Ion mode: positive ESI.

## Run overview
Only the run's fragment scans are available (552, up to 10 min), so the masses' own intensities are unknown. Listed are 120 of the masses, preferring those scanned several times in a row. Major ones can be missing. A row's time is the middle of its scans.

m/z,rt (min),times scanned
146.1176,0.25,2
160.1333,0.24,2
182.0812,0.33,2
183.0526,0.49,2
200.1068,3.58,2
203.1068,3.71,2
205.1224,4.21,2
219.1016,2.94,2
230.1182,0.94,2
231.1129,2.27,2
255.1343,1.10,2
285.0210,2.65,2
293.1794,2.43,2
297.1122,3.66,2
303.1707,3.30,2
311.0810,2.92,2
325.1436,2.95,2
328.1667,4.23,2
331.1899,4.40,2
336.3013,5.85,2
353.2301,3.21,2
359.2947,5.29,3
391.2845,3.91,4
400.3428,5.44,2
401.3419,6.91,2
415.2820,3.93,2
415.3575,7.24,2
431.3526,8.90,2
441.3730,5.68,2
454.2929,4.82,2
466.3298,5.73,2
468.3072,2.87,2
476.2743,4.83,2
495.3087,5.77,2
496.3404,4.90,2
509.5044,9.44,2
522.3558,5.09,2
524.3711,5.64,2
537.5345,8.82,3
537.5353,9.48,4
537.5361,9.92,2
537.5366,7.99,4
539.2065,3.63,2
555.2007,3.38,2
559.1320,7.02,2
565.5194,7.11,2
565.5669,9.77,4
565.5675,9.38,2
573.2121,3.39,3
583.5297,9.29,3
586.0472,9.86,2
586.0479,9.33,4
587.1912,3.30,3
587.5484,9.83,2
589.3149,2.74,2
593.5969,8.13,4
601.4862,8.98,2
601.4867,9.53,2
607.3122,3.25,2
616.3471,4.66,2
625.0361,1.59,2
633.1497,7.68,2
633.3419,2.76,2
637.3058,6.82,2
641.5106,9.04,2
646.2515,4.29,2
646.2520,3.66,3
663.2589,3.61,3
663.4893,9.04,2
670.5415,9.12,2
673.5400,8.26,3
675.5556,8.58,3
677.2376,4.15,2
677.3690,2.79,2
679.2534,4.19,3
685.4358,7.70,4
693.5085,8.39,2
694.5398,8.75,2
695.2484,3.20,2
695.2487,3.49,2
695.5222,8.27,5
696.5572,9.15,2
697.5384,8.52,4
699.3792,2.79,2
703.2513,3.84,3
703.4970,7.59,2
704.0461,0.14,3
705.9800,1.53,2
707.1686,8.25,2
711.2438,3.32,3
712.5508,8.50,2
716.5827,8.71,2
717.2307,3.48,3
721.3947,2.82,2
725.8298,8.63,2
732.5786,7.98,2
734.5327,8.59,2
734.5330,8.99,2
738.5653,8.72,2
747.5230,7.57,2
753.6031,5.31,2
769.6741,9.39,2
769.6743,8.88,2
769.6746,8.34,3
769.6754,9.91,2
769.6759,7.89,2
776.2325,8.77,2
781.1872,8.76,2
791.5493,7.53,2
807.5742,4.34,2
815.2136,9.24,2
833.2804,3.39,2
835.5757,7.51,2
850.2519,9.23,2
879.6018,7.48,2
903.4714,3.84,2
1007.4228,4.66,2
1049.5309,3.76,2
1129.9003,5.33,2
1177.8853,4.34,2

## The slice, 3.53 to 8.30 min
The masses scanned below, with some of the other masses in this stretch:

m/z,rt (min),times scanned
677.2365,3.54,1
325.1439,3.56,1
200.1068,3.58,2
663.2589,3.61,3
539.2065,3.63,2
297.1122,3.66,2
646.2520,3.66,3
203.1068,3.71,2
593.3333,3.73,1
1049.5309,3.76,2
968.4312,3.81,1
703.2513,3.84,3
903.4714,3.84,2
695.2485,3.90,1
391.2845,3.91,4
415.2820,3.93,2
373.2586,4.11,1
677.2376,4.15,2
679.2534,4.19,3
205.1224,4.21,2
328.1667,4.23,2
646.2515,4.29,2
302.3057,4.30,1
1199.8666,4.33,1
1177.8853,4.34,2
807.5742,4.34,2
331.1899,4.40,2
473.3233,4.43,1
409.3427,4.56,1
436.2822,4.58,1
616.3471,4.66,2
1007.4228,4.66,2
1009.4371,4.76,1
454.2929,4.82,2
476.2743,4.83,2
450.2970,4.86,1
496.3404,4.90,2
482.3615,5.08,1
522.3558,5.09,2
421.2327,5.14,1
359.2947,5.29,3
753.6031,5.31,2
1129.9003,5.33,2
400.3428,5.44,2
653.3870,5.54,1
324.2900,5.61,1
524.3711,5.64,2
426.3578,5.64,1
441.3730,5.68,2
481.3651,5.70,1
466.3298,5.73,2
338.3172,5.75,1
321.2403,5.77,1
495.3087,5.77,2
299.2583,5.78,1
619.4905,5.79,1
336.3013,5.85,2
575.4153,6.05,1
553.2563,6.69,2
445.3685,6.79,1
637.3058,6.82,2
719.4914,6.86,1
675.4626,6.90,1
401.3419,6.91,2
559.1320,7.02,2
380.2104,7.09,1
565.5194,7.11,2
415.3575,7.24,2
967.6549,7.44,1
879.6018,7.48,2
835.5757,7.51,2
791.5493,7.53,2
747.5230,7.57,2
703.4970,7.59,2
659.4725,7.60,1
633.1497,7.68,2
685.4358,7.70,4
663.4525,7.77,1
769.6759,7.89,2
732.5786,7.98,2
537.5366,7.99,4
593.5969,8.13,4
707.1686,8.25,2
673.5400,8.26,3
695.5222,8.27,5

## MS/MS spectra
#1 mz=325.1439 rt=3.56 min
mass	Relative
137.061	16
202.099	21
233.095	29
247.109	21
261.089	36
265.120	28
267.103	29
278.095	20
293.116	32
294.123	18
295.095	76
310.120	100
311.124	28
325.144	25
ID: Composition C20H21O4+; not identified further.

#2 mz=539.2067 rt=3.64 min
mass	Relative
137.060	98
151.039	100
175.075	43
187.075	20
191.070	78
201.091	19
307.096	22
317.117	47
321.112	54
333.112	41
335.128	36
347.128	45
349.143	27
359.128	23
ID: Candidate ion formulas, none certain: C33H31O7+, score 0.90; C25H35N2O9S+, score 0.08. Assuming C33H31O7+: assigned product ions: 359.128 C23H19O4+, 349.143 C22H21O4+, 347.128 C22H19O4+, 335.128 C21H19O4+, 333.112 C21H17O4+, 321.112 C20H17O4+, 317.117 C21H17O3+, 307.096 C19H15O4+, 201.091 C13H13O2+, 191.070 C11H11O3+, 187.075 C12H11O2+, 175.075 C11H11O2+, 151.039 C8H7O3+, 137.060 C8H9O2+.

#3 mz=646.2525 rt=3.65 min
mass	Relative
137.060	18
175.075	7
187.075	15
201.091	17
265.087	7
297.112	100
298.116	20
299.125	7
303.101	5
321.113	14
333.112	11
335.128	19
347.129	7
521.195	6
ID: Candidate ion formulas, none certain: C36H37N3NaO7+, score 0.10. Low-mass fragments fit 137.060 C8H9O2+.

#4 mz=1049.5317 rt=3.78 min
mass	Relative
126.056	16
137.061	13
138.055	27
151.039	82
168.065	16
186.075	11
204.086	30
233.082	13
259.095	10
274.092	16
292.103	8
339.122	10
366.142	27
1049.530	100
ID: Likely formula C52H82O20 ([M+Na]+, ion C52H82NaO20+). Another ion of the same compound would help confirm this.
Annotated peaks: 151.039: C8H7O3+; 233.082: C13H13O4+; 259.095: C13H16NaO4+; 339.122: C20H19O5+; 366.142: C29H18+•; 1049.530: C52H82NaO20+ precursor

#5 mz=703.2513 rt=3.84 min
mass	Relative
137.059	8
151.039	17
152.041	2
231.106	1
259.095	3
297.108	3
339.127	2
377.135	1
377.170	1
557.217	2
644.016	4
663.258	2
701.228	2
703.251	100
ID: Tentative composition C40H40NaO10+. This scan alone may not settle the call.
Annotated peaks: 137.059: C8H9O2+; 151.039: C8H7O3+; 259.095: C13H16NaO4+; 339.127: C11H24NaO10+; 703.251: C40H40NaO10+ precursor
Ranked candidates for C40H40O10 [M+Na]+: Ramonanin B, (rel)-, C=C1C(c2ccc(O)c(OC)c2)OC(c2ccc(O)c(OC)c2)C12CCC1=C(C2)C(c2ccc(O)c(OC)c2)OC1c1ccc(O)c(OC)c1: 0.27; C=C1C(c2ccc(O)c(OC)c2)OC(c2ccc(O)c(OC)c2)C12CCC1=C(C2)C(c2ccc(O)c(CO)c2)OC1c1ccc(O)c(CO)c1: 0.03; something else: 0.70

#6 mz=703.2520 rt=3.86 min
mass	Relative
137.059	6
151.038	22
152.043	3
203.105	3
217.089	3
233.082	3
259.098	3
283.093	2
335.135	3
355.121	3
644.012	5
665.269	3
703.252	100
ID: Tentative composition C40H40NaO10+. This scan alone may not settle the call.

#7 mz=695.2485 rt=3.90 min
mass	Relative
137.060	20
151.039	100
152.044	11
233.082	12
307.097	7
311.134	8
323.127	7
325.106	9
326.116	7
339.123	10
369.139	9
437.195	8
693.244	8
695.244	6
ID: Candidate ion formulas, none certain: C26H44N2NaO18+, score 0.09.

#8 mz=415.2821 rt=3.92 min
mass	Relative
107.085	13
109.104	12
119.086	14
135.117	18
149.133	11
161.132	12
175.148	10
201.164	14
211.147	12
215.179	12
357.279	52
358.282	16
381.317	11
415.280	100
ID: Likely ChenoDeoxyCholic acid, CC(CCC(=O)O)C1CCC2C3C(O)CC4CC(O)CCC4(C)C3CCC12C or a close isomer (C24H40O4, [M+Na]+). Class: Steroids and steroid derivatives.
Annotated peaks: 107.085: C8H11+; 119.086: C9H11+; 135.117: C10H15+; 149.133: C11H17+; 161.132: C12H17+; 175.148: C13H19+; 201.164: C15H21+; 211.147: C16H19+; 357.279: C24H37O2+

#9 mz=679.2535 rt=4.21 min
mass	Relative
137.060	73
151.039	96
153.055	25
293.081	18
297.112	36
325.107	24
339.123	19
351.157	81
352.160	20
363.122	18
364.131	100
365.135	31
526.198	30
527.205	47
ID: Candidate ion formulas, none certain: C26H44N2NaO17+, score 0.11. Low-mass fragments fit 153.055 C8H9O3+, 137.060 C8H9O2+.

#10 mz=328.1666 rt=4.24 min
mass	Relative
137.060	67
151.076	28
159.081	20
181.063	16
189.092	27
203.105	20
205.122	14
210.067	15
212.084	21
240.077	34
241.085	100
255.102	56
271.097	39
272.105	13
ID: Reads as calcium adduct ion (CaC14H28N2O4+).

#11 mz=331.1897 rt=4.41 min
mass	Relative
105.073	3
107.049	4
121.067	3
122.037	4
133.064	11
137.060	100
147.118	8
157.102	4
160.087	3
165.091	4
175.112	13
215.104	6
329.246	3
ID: Likely dihydroguaiaretic acid, COc1cc(CC(C)C(C)Cc2ccc(O)c(OC)c2)ccc1O (C20H26O4, [M+H]+). Class: Dibenzylbutane lignans.
Annotated peaks: 107.049: C7H7O+ hydroxybenzyl; 133.064: C9H9O+; 137.060: C8H9O2+ (piece *Cc1ccc(O)c(OC)c1); 147.118: C11H15+; 157.102: C12H13+; 165.091: C10H13O2+ (piece *C(C)Cc1ccc(O)c(OC)c1); 175.112: C12H15O+
Ranked candidates for C20H26O4 [M+H]+: dihydroguaiaretic acid, COc1cc(CC(C)C(C)Cc2ccc(O)c(OC)c2)ccc1O: 0.72; something else: 0.28

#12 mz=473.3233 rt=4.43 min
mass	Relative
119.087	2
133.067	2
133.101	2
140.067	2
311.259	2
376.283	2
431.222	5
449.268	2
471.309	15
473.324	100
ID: Tentative composition C27H46NaO5+. This scan alone may not settle the call.

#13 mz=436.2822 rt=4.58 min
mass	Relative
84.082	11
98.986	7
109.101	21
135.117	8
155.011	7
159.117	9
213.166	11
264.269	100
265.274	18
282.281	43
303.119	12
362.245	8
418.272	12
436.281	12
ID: Tentative composition C21H43NO6P+.
Annotated peaks: 84.082: C5H10N+; 109.101: C8H13+; 135.117: C10H15+; 155.011: C3H8O5P+; 159.117: C12H15+; 264.269: C18H34N+; 362.245: C18H37NO4P+ loss of C3H6O2; 418.272: C21H41NO5P+ loss of H2O; 436.281: C21H43NO6P+ precursor

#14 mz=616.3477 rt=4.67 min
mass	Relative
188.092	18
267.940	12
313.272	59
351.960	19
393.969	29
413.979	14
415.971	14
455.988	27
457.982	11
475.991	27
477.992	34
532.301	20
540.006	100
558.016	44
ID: Likely formula C27H54NO12P ([M+H]+, ion C27H55NO12P+). Some main peaks are unassigned, so the spectrum may be mixed.

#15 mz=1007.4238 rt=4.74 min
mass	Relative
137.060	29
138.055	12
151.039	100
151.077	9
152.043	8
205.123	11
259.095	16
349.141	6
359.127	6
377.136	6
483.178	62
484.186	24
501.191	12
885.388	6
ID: Low-mass fragments fit 138.055 C7H8NO2+, 137.060 C8H9O2+.

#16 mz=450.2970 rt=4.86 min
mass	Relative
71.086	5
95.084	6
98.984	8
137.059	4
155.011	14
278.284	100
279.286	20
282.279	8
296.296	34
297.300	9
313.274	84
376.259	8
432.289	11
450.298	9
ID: Tentative composition C22H45NO6P+. Class: Glycerophospholipids.
Annotated peaks: 71.086: C5H11+; 98.984: H4O4P+; 137.059: C8H9O2+; 155.011: C3H8O5P+; 278.284: C19H36N+; 282.279: C18H36NO+; 313.274: C19H37O3+; 450.298: C22H45NO6P+ precursor

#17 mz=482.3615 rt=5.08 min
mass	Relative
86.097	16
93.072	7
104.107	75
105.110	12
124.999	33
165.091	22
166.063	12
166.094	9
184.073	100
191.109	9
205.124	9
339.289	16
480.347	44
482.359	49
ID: Likely the lipid LPC O-16:0 (C24H52NO6P, [M+H]+).
Annotated peaks: 86.097: C5H12N+; 104.107: C5H14NO+; 124.999: C2H6O4P+; 165.091: C10H13O2+; 166.063: C5H13NO3P+; 184.073: C5H15NO4P+; 339.289: C21H39O3+; 482.359: C24H53NO6P+ precursor

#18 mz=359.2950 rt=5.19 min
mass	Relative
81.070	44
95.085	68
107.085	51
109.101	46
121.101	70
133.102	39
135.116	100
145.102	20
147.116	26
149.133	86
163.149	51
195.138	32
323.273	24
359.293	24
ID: [M+H-H2O]+ of C24H40O3; best candidate, uncertain: Lithocholic acid, CC(CCC(=O)O)C1CCC2C3CCC4CC(O)CCC4(C)C3CCC12C. Class: Steroids and steroid derivatives.
Annotated peaks: 81.070: C6H9+; 95.085: C7H11+; 107.085: C8H11+; 109.101: C8H13+; 121.101: C9H13+; 133.102: C10H13+; 135.116: C10H15+; 147.116: C11H15+; 149.133: C11H17+; 163.149: C12H19+; 195.138: C12H19O2+; 323.273: C24H35+ loss of 2 H2O; 359.293: C24H39O2+ precursor
Ranked candidates for C24H40O3 [M+H-H2O]+: Lithocholic acid, CC(CCC(=O)O)C1CCC2C3CCC4CC(O)CCC4(C)C3CCC12C: 0.60; CC(CCC(=O)O)C1CCC2C3CCC4CCCC(O)C4(C)C3CCC12C: 0.04; 7alpha-Hydroxy-5beta-cholan-24-oic Acid, CC(CCC(=O)O)C1CCC2C3C(O)CC4CCCCC4(C)C3CCC12C: 0.03; something else: 0.33

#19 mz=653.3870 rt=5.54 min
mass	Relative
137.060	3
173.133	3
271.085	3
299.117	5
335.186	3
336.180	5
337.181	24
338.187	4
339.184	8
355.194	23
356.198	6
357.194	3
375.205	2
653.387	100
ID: Low-mass fragments fit 173.133 C13H17+, 137.060 C8H9O2+.

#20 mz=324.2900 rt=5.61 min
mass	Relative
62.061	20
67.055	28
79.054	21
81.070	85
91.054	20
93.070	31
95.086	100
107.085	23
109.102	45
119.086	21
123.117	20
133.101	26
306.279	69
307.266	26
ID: Likely formula C20H37NO2 ([M+H]+, ion C20H38NO2+).
Annotated peaks: 67.055: C5H7+; 79.054: C6H7+; 81.070: C6H9+; 91.054: C7H7+; 93.070: C7H9+; 95.086: C7H11+; 107.085: C8H11+; 109.102: C8H13+; 119.086: C9H11+; 123.117: C9H15+; 133.101: C10H13+; 306.279: C20H36NO+ loss of H2O

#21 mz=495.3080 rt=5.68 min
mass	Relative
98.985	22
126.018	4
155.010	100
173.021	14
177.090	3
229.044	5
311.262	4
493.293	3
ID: Likely formula C24H47O8P ([M+H]+, ion C24H48O8P+). Class: Glycerophospholipids.
Annotated peaks: 98.985: H4O4P+; 155.010: C3H8O5P+; 173.021: C3H10O6P+

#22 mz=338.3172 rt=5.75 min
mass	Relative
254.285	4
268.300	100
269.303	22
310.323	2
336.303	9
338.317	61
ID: Candidate ion formulas, none certain: C20H40N3O+, score 0.36.

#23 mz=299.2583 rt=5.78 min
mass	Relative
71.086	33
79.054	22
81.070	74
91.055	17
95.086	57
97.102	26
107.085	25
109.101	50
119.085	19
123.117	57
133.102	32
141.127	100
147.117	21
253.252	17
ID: [M+H]+ of C18H34O3; best candidate, uncertain: 10-Oxooctadecanoic acid, CCCCCCCCC(=O)CCCCCCCCC(=O)O. Class: Fatty Acyls.
Annotated peaks: 71.086: C5H11+; 79.054: C6H7+; 81.070: C6H9+; 91.055: C7H7+; 95.086: C7H11+; 97.102: C7H13+; 107.085: C8H11+; 109.101: C8H13+; 119.085: C9H11+; 123.117: C9H15+; 133.102: C10H13+; 141.127: C9H17O+; 147.117: C11H15+; 253.252: C17H33O+ loss of CH2O2
Ranked candidates for C18H34O3 [M+H]+: 10-Oxooctadecanoic acid, CCCCCCCCC(=O)CCCCCCCCC(=O)O: 0.65; something else: 0.35

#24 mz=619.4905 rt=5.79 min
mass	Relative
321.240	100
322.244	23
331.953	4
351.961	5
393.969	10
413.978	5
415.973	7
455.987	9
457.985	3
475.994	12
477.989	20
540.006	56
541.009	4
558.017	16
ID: Comes out with scan 23, and the two masses fit one molecule, C18H34O3, as [M+H]+ there and [2M+Na]+ here. The ion is then C36H68NaO6+.

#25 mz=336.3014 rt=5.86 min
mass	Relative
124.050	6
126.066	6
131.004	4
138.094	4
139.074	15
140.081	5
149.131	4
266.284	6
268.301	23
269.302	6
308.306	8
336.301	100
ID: Losses from the precursor: CO to 308.306. Low-mass fragments fit 126.066 C5H8N3O+.

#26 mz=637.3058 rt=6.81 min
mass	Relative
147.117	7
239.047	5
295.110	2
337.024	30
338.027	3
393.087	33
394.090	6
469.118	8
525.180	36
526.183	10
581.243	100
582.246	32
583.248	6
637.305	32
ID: Tentative composition C33H51O8P2+.
Annotated peaks: 147.117: C11H15+; 239.047: C11H12O4P+; 337.024: C11H15O8P2+; 393.087: C15H23O8P2+; 469.118: C21H27O8P2+; 525.180: C25H35O8P2+; 581.243: C29H43O8P2+ loss of C4H8; 637.305: C33H51O8P2+ precursor
Ranked candidates for C33H50O8P2 [M+H]+: CC(C)(C)c1ccc(OP2(=O)OCC3(CO2)COP(=O)(Oc2ccc(C(C)(C)C)cc2C(C)(C)C)OC3)c(C(C)(C)C)c1: 0.47; something else: 0.53

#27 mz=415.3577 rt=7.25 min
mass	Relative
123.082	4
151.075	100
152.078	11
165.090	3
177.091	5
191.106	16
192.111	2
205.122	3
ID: Likely formula C28H46O2 ([M+H]+, ion C28H47O2+). Class: Prenol lipids.
Annotated peaks: 151.075: C9H11O2+; 177.091: C11H13O2+; 191.106: C12H15O2+
Ranked candidates for C28H46O2 [M+H]+: CC(C)=CCCC(C)CCCC(C)CCCC1(C)CCc2cc(O)c(C)c(C)c2O1: 0.28; CC(C)=CCCC(C)CCCC(C)CCCC1(C)CCc2c(C)c(O)cc(C)c2O1: 0.13; something else: 0.59

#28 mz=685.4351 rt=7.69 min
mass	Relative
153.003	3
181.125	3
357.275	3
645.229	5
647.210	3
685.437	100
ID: Composition C42H63NaO4P+; not identified further. Another ion of the same compound would help confirm this.

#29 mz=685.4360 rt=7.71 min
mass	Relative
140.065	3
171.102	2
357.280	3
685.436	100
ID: Composition C42H63NaO4P+; not identified further. Another ion of the same compound would help confirm this.

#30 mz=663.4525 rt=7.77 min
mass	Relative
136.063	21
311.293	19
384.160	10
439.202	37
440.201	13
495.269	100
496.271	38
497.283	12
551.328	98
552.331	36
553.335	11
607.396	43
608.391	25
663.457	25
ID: [M+H]+, C42H63O4P, CC(C)(C)c1ccc(OP(=O)(Oc2ccc(C(C)(C)C)cc2C(C)(C)C)Oc2ccc(C(C)(C)C)cc2C(C)(C)C)c(C(C)(C)C)c1, Tris(2,4-di-tert-butylphenyl)phosphate [level 2]. Compound class: Organic acids and derivatives / Organic phosphoric acids and derivatives.
Annotated peaks: 551.328: C34H48O4P+; 663.457: C42H64O4P+ precursor

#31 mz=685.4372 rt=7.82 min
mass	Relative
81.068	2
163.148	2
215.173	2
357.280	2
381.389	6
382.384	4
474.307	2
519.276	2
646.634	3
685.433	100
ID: Comes out with scan 30, and together they fit one molecule, C42H63O4P, as [M+H]+ there and [M+Na]+ here. So this ion is probably C42H63NaO4P+.

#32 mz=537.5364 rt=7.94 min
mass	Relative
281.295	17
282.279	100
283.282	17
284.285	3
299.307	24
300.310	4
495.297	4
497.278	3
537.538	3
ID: [M+H]+ of C34H68N2O2; a weak lead is N-[2-(hexadecanoylamino)ethyl]hexadecanamide, CCCCCCCCCCCCCCCC(=O)NCCNC(=O)CCCCCCCCCCCCCCC or something close to it. This scan alone may not settle the call.
Annotated peaks: 281.295: C18H37N2+; 282.279: C18H36NO+; 537.538: C34H69N2O2+ precursor

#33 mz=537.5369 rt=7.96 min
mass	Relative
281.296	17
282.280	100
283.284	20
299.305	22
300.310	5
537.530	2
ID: [M+H]+ of C34H68N2O2; a weak lead is N-[2-(hexadecanoylamino)ethyl]hexadecanamide, CCCCCCCCCCCCCCCC(=O)NCCNC(=O)CCCCCCCCCCCCCCC or something close to it. Class: Fatty Acyls.
Annotated peaks: 281.296: C18H37N2+; 282.280: C18H36NO+; 299.305: C18H39N2O+; 537.530: C34H69N2O2+ precursor

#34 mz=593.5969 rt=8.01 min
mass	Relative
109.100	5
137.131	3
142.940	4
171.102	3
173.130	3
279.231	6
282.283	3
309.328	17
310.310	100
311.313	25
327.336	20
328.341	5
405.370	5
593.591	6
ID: [M+H]+ of C38H76N2O2; a weak lead is CCCCCCCCCCCCCCCCCC(=O)NCCNC(=O)CCCCCCCCCCCCCCCCC or something close to it. This scan alone may not settle the call.
Annotated peaks: 310.310: C20H40NO+

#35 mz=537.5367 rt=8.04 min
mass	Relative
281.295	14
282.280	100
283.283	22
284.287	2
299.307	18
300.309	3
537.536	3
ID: [M+H]+ of C34H68N2O2; a weak lead is N-[2-(hexadecanoylamino)ethyl]hexadecanamide, CCCCCCCCCCCCCCCC(=O)NCCNC(=O)CCCCCCCCCCCCCCC or something close to it. Class: Fatty Acyls.
Annotated peaks: 281.295: C18H37N2+; 282.280: C18H36NO+; 299.307: C18H39N2O+; 537.536: C34H69N2O2+ precursor

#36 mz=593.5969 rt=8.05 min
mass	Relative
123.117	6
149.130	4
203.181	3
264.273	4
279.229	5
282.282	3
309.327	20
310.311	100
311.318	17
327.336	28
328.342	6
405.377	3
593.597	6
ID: Likely CCCCCCCCCCCCCCCCCC(=O)NCCNC(=O)CCCCCCCCCCCCCCCCC or a close isomer (C38H76N2O2, [M+H]+). Class: Fatty Acyls.
Annotated peaks: 123.117: C9H15+; 309.327: C20H41N2+; 310.311: C20H40NO+; 327.336: C20H43N2O+; 593.597: C38H77N2O2+ precursor

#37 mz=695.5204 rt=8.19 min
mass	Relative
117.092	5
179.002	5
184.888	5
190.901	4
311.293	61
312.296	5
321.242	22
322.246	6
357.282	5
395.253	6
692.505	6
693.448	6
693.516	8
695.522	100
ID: Tentative composition C42H72NaO6+. This scan alone may not settle the call.

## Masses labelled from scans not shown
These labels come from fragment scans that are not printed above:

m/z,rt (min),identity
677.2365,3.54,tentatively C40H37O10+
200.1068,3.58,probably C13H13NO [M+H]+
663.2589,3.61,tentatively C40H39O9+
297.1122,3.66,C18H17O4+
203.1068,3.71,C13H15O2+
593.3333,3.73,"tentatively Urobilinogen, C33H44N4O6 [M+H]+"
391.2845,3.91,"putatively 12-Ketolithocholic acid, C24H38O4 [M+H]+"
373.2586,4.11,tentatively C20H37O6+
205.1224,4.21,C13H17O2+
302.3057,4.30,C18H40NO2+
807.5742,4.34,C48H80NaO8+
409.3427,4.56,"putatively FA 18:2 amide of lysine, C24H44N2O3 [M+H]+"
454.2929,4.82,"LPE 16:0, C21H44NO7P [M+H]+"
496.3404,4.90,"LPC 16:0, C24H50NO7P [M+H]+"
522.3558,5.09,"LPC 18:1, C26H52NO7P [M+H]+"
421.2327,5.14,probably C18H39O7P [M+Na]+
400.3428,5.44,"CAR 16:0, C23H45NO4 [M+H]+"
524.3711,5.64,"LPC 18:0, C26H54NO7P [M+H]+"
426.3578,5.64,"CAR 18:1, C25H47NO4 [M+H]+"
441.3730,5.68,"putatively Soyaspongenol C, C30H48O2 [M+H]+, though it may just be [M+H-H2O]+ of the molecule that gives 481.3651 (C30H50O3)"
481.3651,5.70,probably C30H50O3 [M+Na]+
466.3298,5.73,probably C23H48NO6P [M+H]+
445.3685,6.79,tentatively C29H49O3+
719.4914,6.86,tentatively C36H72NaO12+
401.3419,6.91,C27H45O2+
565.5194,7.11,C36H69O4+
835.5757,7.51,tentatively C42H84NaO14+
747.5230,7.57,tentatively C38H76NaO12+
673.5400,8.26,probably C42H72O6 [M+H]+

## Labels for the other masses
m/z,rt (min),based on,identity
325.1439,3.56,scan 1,probably C20H21O4+
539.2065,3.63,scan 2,unassigned
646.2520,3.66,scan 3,unassigned
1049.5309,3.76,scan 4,probably C52H82O20 [M+Na]+
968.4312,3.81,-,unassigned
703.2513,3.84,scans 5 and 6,tentatively C40H40NaO10+
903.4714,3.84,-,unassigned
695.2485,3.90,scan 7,unassigned
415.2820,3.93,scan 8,"likely ChenoDeoxyCholic acid or an isomer, C24H40O4 [M+Na]+"
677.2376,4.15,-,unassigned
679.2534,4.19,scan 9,unassigned
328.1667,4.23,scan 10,probably a calcium adduct ion
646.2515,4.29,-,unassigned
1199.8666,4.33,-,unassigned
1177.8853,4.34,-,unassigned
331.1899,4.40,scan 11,"likely dihydroguaiaretic acid, C20H26O4 [M+H]+"
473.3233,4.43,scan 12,tentatively C27H46NaO5+
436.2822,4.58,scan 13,tentatively C21H43NO6P+
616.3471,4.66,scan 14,probably C27H54NO12P [M+H]+ (the spectrum may be mixed)
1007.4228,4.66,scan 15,unassigned
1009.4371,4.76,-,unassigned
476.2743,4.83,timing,probably [M+Na]+ of the molecule that gives 454.2929 (LPE 16:0)
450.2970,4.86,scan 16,tentatively C22H45NO6P+
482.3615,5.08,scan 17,"likely LPC O-16:0, C24H52NO6P [M+H]+"
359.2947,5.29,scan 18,"tentatively Lithocholic acid, C24H40O3 [M+H-H2O]+"
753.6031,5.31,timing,probably [2M+H]+ of the molecule that gives 359.2947 (tentatively Lithocholic acid)
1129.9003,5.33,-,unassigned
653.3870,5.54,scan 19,unassigned
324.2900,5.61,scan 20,probably C20H37NO2 [M+H]+
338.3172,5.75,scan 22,unassigned
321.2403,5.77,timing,probably [M+Na]+ of the molecule that gives 299.2583 (tentatively 10-Oxooctadecanoic acid)
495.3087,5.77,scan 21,probably C24H47O8P [M+H]+
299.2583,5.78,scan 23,"tentatively 10-Oxooctadecanoic acid, C18H34O3 [M+H]+"
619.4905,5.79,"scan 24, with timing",probably [2M+Na]+ of the molecule that gives 299.2583 (tentatively 10-Oxooctadecanoic acid)
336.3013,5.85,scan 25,unassigned
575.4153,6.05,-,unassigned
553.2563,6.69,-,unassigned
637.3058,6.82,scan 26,tentatively C33H51O8P2+
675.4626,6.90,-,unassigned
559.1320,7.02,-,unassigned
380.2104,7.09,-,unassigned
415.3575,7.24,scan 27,probably C28H46O2 [M+H]+
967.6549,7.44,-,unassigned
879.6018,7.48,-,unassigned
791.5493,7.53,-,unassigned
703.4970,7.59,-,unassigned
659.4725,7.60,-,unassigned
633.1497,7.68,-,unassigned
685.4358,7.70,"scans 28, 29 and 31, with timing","probably [M+Na]+ of the molecule that gives 663.4525 (putatively Tris(2,4-di-tert-butylphenyl)phosphate), usually a lab contaminant"
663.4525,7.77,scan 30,"putatively Tris(2,4-di-tert-butylphenyl)phosphate, C42H63O4P [M+H]+, usually a lab contaminant"
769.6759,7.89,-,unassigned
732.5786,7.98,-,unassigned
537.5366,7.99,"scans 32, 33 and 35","tentatively N-[2-(hexadecanoylamino)ethyl]hexadecanamide or an isomer, C34H68N2O2 [M+H]+, usually a lab contaminant"
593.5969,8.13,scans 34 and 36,"likely CCCCCCCCCCCCCCCCCC(=O)NCCNC(=O)CCCCCCCCCCCCCCCCC or an isomer, C38H76N2O2 [M+H]+, usually a lab contaminant"
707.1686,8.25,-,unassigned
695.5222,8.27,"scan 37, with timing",probably [M+Na]+ of the molecule that gives 673.5400 (C42H72O6)

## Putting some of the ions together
- At 4.82 min, 2 masses probably come from one molecule, LPE 16:0 (C21H44NO7P): 454.2929 [M+H]+ and 476.2743 [M+Na]+.
- At 5.29 min, 2 masses probably come from one molecule, tentatively Lithocholic acid (C24H40O3): 359.2947 [M+H-H2O]+ and 753.6031 [2M+H]+.
- At 5.78 min, 3 masses probably come from one molecule, tentatively 10-Oxooctadecanoic acid (C18H34O3): 299.2583 [M+H]+, 321.2403 [M+Na]+ and 619.4905 [2M+Na]+.
- At 7.77 min, 2 masses probably come from one molecule, putatively Tris(2,4-di-tert-butylphenyl)phosphate (C42H63O4P), usually a lab contaminant: 663.4525 [M+H]+ and 685.4358 [M+Na]+.
- At 8.26 min, 2 masses probably come from one molecule, C42H72O6: 673.5400 [M+H]+ and 695.5222 [M+Na]+.